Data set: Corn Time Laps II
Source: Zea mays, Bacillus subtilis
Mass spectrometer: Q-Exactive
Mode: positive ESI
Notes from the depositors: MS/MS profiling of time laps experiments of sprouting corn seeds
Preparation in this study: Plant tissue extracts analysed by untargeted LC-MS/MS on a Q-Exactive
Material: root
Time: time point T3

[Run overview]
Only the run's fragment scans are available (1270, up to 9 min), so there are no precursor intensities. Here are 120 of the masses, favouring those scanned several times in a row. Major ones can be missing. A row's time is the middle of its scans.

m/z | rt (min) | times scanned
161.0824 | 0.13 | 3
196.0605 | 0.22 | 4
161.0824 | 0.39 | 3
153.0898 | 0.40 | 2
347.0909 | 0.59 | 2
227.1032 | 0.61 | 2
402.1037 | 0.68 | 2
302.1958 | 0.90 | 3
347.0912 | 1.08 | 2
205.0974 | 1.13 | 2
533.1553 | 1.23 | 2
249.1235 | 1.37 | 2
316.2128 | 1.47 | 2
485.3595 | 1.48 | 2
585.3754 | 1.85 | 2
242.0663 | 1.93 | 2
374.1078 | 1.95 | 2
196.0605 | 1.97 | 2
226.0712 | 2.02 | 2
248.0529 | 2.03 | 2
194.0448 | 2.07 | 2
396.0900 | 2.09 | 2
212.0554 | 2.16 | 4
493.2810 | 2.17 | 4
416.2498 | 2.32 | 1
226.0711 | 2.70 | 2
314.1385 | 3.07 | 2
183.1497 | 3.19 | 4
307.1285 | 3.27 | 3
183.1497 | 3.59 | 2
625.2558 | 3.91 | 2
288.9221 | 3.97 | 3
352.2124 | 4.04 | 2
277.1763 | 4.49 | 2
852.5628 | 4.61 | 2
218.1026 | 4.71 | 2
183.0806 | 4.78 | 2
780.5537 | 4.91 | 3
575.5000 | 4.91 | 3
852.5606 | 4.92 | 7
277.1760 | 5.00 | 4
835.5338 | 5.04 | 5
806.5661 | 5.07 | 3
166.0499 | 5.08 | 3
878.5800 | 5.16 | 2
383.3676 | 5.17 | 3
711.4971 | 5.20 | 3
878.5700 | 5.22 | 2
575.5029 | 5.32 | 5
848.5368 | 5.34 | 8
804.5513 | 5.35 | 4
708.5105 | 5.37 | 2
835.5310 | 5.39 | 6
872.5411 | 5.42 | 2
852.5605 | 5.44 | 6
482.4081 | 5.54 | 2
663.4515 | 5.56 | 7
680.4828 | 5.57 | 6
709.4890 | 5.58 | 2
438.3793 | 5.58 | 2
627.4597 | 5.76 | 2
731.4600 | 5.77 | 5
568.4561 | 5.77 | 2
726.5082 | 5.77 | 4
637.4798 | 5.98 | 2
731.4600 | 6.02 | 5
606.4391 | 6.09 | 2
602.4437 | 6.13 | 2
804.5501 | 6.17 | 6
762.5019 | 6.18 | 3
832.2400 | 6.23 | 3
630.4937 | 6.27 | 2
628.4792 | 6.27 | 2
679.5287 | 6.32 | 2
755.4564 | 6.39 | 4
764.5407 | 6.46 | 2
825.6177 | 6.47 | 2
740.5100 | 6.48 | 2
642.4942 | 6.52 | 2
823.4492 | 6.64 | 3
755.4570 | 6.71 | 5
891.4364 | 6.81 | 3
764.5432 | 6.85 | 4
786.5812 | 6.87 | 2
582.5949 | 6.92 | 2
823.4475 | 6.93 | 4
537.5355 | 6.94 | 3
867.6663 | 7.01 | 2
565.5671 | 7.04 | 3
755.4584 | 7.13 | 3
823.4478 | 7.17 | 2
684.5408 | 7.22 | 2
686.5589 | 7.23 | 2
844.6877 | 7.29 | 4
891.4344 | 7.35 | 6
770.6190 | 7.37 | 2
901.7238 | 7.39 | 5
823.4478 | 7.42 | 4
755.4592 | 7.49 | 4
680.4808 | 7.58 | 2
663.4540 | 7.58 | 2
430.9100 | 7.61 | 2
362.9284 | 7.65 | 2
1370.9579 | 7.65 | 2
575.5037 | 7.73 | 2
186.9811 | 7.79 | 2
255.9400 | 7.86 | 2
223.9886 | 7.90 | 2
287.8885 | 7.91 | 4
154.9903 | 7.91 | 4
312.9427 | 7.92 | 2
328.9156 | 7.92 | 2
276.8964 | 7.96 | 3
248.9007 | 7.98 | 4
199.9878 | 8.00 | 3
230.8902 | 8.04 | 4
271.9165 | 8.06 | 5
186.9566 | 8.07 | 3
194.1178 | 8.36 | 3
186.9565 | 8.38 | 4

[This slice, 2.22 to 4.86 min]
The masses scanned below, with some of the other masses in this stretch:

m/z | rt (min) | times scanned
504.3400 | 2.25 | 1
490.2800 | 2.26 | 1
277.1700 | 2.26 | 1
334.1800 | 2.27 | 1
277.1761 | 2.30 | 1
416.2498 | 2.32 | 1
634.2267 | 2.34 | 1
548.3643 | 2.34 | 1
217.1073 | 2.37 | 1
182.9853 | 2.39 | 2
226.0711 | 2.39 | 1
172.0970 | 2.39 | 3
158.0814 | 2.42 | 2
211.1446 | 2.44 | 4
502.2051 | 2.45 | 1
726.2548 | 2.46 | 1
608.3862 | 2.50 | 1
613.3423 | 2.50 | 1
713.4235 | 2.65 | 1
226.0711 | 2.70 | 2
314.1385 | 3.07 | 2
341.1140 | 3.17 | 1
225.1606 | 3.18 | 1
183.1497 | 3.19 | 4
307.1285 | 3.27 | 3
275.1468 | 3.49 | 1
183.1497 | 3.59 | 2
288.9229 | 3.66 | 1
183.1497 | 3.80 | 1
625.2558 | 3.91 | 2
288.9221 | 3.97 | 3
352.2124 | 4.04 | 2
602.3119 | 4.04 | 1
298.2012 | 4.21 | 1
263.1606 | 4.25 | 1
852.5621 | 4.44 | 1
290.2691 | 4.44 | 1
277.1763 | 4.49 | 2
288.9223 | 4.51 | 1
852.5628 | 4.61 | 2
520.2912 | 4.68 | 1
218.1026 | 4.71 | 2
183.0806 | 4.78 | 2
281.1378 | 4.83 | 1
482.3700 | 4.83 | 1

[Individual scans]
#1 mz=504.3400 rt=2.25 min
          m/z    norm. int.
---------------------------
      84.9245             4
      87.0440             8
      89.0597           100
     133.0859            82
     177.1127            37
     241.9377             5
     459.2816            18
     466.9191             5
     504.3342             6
[M+NH4]+ of C22H46O11; best candidate, uncertain: CCOCCOCCOCCOCCOCCOCCOCCOCCOCCOCCO. Likely class: Organooxygen compounds.
Peaks:
  504.3342 C22H50NO11+ (precursor)
  459.2816 C20H43O11+
  177.1127 C8H17O4+
  133.0859 C6H13O3+
  89.0597 C4H9O2+
  87.0440 C4H7O2+
Candidates for C22H46O11 [M+NH4]+, with the chance of each:
  CCOCCOCCOCCOCCOCCOCCOCCOCCOCCOCCO (0.64)
  OCCOCCOCCOCCOCCCCOCCOCCOCCOCCOCCO (0.03)
  other (0.33)

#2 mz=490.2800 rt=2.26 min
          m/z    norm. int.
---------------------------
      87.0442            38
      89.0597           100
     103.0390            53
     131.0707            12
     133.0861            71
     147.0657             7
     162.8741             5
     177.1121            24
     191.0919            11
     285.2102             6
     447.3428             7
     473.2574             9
Formula candidates: C27H40NO7+ 0.89. Top candidate: [M+NH4]+ of C27H36O7. Under C27H40NO7+: assigned ions: 191.0919 C8H15O5+, 147.0657 C6H11O4+, 131.0707 C6H11O3+, 103.0390 C4H7O3+, 87.0442 C4H7O2+.

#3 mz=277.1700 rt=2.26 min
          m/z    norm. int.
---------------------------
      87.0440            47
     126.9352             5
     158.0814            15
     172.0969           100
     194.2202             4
Not annotated.

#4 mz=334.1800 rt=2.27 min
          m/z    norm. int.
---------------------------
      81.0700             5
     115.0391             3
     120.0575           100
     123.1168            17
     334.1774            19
Likely formula C16H28ClNO4 ([M+H]+, ion C16H29ClNO4+).
Peaks:
  334.1774 C16H29ClNO4+ (precursor)
  123.1168 C9H15+
  120.0575 C5H11ClN+
  81.0700 C6H9+
Candidates for C16H28ClNO4 [M+H]+, with the chance of each:
  CC1(C)CC(OC(=O)CCCC(=O)O)CC(C)(C)N1CCCl (in silico) (0.14)
  other (0.86)

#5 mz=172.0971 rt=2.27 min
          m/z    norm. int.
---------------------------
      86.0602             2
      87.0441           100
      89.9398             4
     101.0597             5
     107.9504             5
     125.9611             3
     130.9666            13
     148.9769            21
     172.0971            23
Ion formula C8H14NO3+; adduct and structure open. A better scan would help confirm this.
Peaks:
  172.0971 C8H14NO3+ (precursor)
  101.0597 C5H9O2+
  87.0441 C4H7O2+

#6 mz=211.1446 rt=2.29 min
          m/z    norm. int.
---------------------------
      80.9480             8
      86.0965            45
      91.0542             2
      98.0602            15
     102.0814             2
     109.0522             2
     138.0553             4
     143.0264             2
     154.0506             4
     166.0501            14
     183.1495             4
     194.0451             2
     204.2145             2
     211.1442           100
[M+H]+ of C11H18N2O2; a weak lead is Cyclo(proline-leucine), CC(C)CC1NC(=O)C2CCCN2C1=O or something close to it. Likely class: Carboxylic acids and derivatives.
Peaks:
  211.1442 C11H19N2O2+ (precursor)
  183.1495 C10H19N2O+
  138.0553 C7H8NO2+
  98.0602 C5H8NO+
  91.0542 C7H7+
  86.0965 C5H12N+
Candidates for C11H18N2O2 [M+H]+, with the chance of each:
  Cyclo(proline-leucine), CC(C)CC1NC(=O)C2CCCN2C1=O (0.42)
  other (0.58)

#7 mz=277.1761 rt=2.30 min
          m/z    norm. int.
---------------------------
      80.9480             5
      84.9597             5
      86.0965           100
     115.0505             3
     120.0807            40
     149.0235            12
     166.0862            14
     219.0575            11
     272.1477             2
Ion formula probably C12H25N2O5+. A better scan would help confirm this.
Peaks:
  166.0862 C9H12NO2+
  149.0235 C8H5O3+
  120.0807 C8H10N+
  86.0965 C5H12N+

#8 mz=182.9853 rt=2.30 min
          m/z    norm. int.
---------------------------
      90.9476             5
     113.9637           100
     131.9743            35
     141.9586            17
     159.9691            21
Likely inorganic or metal-containing ion.

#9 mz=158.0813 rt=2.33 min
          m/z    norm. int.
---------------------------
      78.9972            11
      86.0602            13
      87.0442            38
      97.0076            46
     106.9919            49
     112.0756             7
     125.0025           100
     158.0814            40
Ion formula probably C7H12NO3+. Some main peaks are unassigned, so the spectrum may be mixed.

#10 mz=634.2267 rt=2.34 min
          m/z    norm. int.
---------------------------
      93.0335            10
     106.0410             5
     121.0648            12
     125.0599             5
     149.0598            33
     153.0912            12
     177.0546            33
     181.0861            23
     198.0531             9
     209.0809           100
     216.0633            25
Formula candidates: C27H41NO14P+ 0.34; C32H37NNaO11+ 0.18. By mass alone: 125.0599 C7H9O2+, 121.0648 C8H9O+, 93.0335 C6H5O+.

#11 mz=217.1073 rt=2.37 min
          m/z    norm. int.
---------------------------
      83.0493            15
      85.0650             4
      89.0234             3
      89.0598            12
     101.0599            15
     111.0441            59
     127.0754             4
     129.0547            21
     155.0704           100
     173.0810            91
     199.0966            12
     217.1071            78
[M+H]+ of C10H16O5; best candidate, uncertain: Lactone G (AA-DEG), O=C1CCCCC(=O)OCCOCCO1.
Peaks:
  217.1071 C10H17O5+ (precursor)
  199.0966 C10H15O4+
  173.0810 C8H13O4+
  155.0704 C8H11O3+
  129.0547 C6H9O3+
  127.0754 C7H11O2+
  111.0441 C6H7O2+
  101.0599 C5H9O2+
  89.0598 C4H9O2+
  83.0493 C5H7O+
Candidates for C10H16O5 [M+H]+, with the chance of each:
  Lactone G (AA-DEG), O=C1CCCCC(=O)OCCOCCO1 (0.62)
  other (0.38)

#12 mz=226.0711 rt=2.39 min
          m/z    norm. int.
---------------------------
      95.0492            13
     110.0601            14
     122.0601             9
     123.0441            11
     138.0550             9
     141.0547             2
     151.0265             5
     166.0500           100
[M+H]+ of C10H11NO5; best candidate, uncertain: HDMBOA, COc1ccc2c(c1)OC(O)C(=O)N2OC.
Peaks:
  166.0500 C8H8NO3+
  138.0550 C7H8NO2+
  123.0441 C7H7O2+
  122.0601 C7H8NO+
  110.0601 C6H8NO+
  95.0492 C6H7O+
Candidates for C10H11NO5 [M+H]+, with the chance of each:
  HDMBOA, COc1ccc2c(c1)OC(O)C(=O)N2OC (0.66)
  4-hydroxy-2,7-dimethoxy-1,4-benzoxazin-3-one, COc1ccc2c(c1)OC(OC)C(=O)N2O (0.04)
  COC(=O)C(=O)Nc1cc(OC)ccc1O (in silico) (0.03)
  other (0.27)

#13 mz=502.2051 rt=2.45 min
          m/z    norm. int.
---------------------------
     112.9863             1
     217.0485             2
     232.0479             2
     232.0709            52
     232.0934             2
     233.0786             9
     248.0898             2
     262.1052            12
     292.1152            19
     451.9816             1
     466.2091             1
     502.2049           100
Likely formula C24H33NO9 ([M+Na]+, ion C24H33NNaO9+).
Peaks:
  502.2049 C24H33NNaO9+ (precursor)
  292.1152 C13H19NNaO5+
  262.1052 C12H17NNaO4+
  233.0786 C11H14NaO4+
  232.0709 C11H13NaO4+•
Candidates for C24H33NO9 [M+Na]+, with the chance of each:
  COc1cc(C(NCCO)C(CO)Oc2c(OC)cc(C=CCO)cc2OC)cc(OC)c1O (in silico) (0.20)
  other (0.80)

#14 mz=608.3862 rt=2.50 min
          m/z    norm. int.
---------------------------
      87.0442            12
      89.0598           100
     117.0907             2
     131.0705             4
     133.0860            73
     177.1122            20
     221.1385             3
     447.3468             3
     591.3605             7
Formula C26H54O14, ion [M+NH4]+. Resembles HO-PEG13-OH (OCCOCCOCCOCCOCCOCCOCCOCCOCCOCCOCCOCCOCCO) but not peak for peak; possibly an isomer.
Peaks:
  221.1385 C10H21O5+
  177.1122 C8H17O4+
  133.0860 C6H13O3+
  117.0907 C6H13O2+
  89.0598 C4H9O2+
  87.0442 C4H7O2+

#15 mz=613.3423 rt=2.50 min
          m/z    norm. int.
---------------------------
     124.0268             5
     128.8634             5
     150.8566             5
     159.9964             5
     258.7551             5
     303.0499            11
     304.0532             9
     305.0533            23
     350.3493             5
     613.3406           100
Comes out with scan 14, and the two masses fit one molecule, C26H54O14, as [M+NH4]+ there and [M+Na]+ here. So this ion is probably C26H54NaO14+.

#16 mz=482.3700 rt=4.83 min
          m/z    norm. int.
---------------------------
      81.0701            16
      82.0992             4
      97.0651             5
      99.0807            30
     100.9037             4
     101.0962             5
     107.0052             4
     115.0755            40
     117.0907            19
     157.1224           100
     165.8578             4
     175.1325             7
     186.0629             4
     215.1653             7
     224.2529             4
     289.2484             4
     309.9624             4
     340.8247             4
Likely formula C24H48O8 ([M+NH4]+, ion C24H52NO8+). Likely class: Organooxygen compounds.
Peaks:
  175.1325 C9H19O3+
  157.1224 C9H17O2+
  117.0907 C6H13O2+
  115.0755 C6H11O2+
  101.0962 C6H13O+
  99.0807 C6H11O+
  97.0651 C6H9O+
  81.0701 C6H9+
Candidates for C24H48O8 [M+NH4]+, with the chance of each:
  C=CCOCC(C)OCC(C)OCC(C)OCC(C)OCC(C)OCC(C)OCC(C)O (in silico) (0.18)
  C=CCOC(C)COC(C)COC(C)COC(C)COC(C)COC(C)COC(C)CO (in silico) (0.03)
  other (0.79)

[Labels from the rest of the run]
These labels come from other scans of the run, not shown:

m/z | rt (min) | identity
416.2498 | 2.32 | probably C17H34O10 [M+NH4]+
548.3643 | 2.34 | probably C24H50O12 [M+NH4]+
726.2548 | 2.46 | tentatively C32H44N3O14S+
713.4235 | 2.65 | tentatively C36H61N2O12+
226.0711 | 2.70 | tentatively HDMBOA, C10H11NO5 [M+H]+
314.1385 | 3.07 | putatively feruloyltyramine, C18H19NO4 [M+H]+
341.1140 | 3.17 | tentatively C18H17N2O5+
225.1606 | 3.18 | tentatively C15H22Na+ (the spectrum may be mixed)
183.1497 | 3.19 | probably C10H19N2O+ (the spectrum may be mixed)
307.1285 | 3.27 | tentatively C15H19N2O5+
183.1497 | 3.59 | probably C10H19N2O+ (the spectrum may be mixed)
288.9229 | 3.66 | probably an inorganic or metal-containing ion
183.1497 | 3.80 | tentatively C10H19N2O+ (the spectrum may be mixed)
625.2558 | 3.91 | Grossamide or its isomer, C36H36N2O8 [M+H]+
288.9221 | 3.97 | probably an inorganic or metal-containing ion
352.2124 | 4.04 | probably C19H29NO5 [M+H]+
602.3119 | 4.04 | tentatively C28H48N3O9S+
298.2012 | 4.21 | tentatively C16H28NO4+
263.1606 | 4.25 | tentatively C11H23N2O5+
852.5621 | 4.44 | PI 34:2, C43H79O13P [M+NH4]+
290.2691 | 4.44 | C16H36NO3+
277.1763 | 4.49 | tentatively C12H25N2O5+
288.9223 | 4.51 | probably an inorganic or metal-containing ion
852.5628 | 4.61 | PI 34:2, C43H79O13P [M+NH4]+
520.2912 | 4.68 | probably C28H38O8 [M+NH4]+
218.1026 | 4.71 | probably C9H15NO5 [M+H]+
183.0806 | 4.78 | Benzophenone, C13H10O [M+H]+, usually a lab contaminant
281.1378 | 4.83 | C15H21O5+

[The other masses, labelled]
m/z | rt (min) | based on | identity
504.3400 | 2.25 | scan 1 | tentatively CCOCCOCCOCCOCCOCCOCCOCCOCCOCCOCCO, C22H46O11 [M+NH4]+, usually a lab contaminant
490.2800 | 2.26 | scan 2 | unknown
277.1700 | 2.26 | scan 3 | unknown
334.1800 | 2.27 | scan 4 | probably C16H28ClNO4 [M+H]+
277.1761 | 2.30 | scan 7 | tentatively C12H25N2O5+
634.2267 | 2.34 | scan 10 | unknown
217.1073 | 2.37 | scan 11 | tentatively Lactone G (AA-DEG), C10H16O5 [M+H]+, usually a lab contaminant
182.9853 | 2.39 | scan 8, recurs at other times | probably an inorganic or metal-containing ion (perhaps background, or a peak's tail)
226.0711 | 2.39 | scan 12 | tentatively HDMBOA, C10H11NO5 [M+H]+
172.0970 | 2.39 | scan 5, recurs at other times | probably C8H14NO3+ (perhaps background, or a peak's tail)
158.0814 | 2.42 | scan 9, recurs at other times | tentatively C7H12NO3+ (the spectrum may be mixed) (perhaps background, or a peak's tail)
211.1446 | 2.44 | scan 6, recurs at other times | tentatively Cyclo(proline-leucine) or an isomer, C11H18N2O2 [M+H]+ (perhaps background, or a peak's tail)
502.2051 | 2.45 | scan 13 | probably C24H33NO9 [M+Na]+
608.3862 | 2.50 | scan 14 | tentatively HO-PEG13-OH or an isomer, C26H54O14 [M+NH4]+, usually a lab contaminant
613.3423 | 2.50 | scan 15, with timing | probably [M+Na]+ of the molecule that gives 608.3862 (tentatively HO-PEG13-OH or an isomer), usually a lab contaminant
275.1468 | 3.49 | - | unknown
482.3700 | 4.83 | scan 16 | probably C24H48O8 [M+NH4]+

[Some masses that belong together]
- At 2.50 min, 2 masses probably come from one molecule, tentatively HO-PEG13-OH or an isomer (C26H54O14), usually a lab contaminant: 608.3862 [M+NH4]+ and 613.3423 [M+Na]+.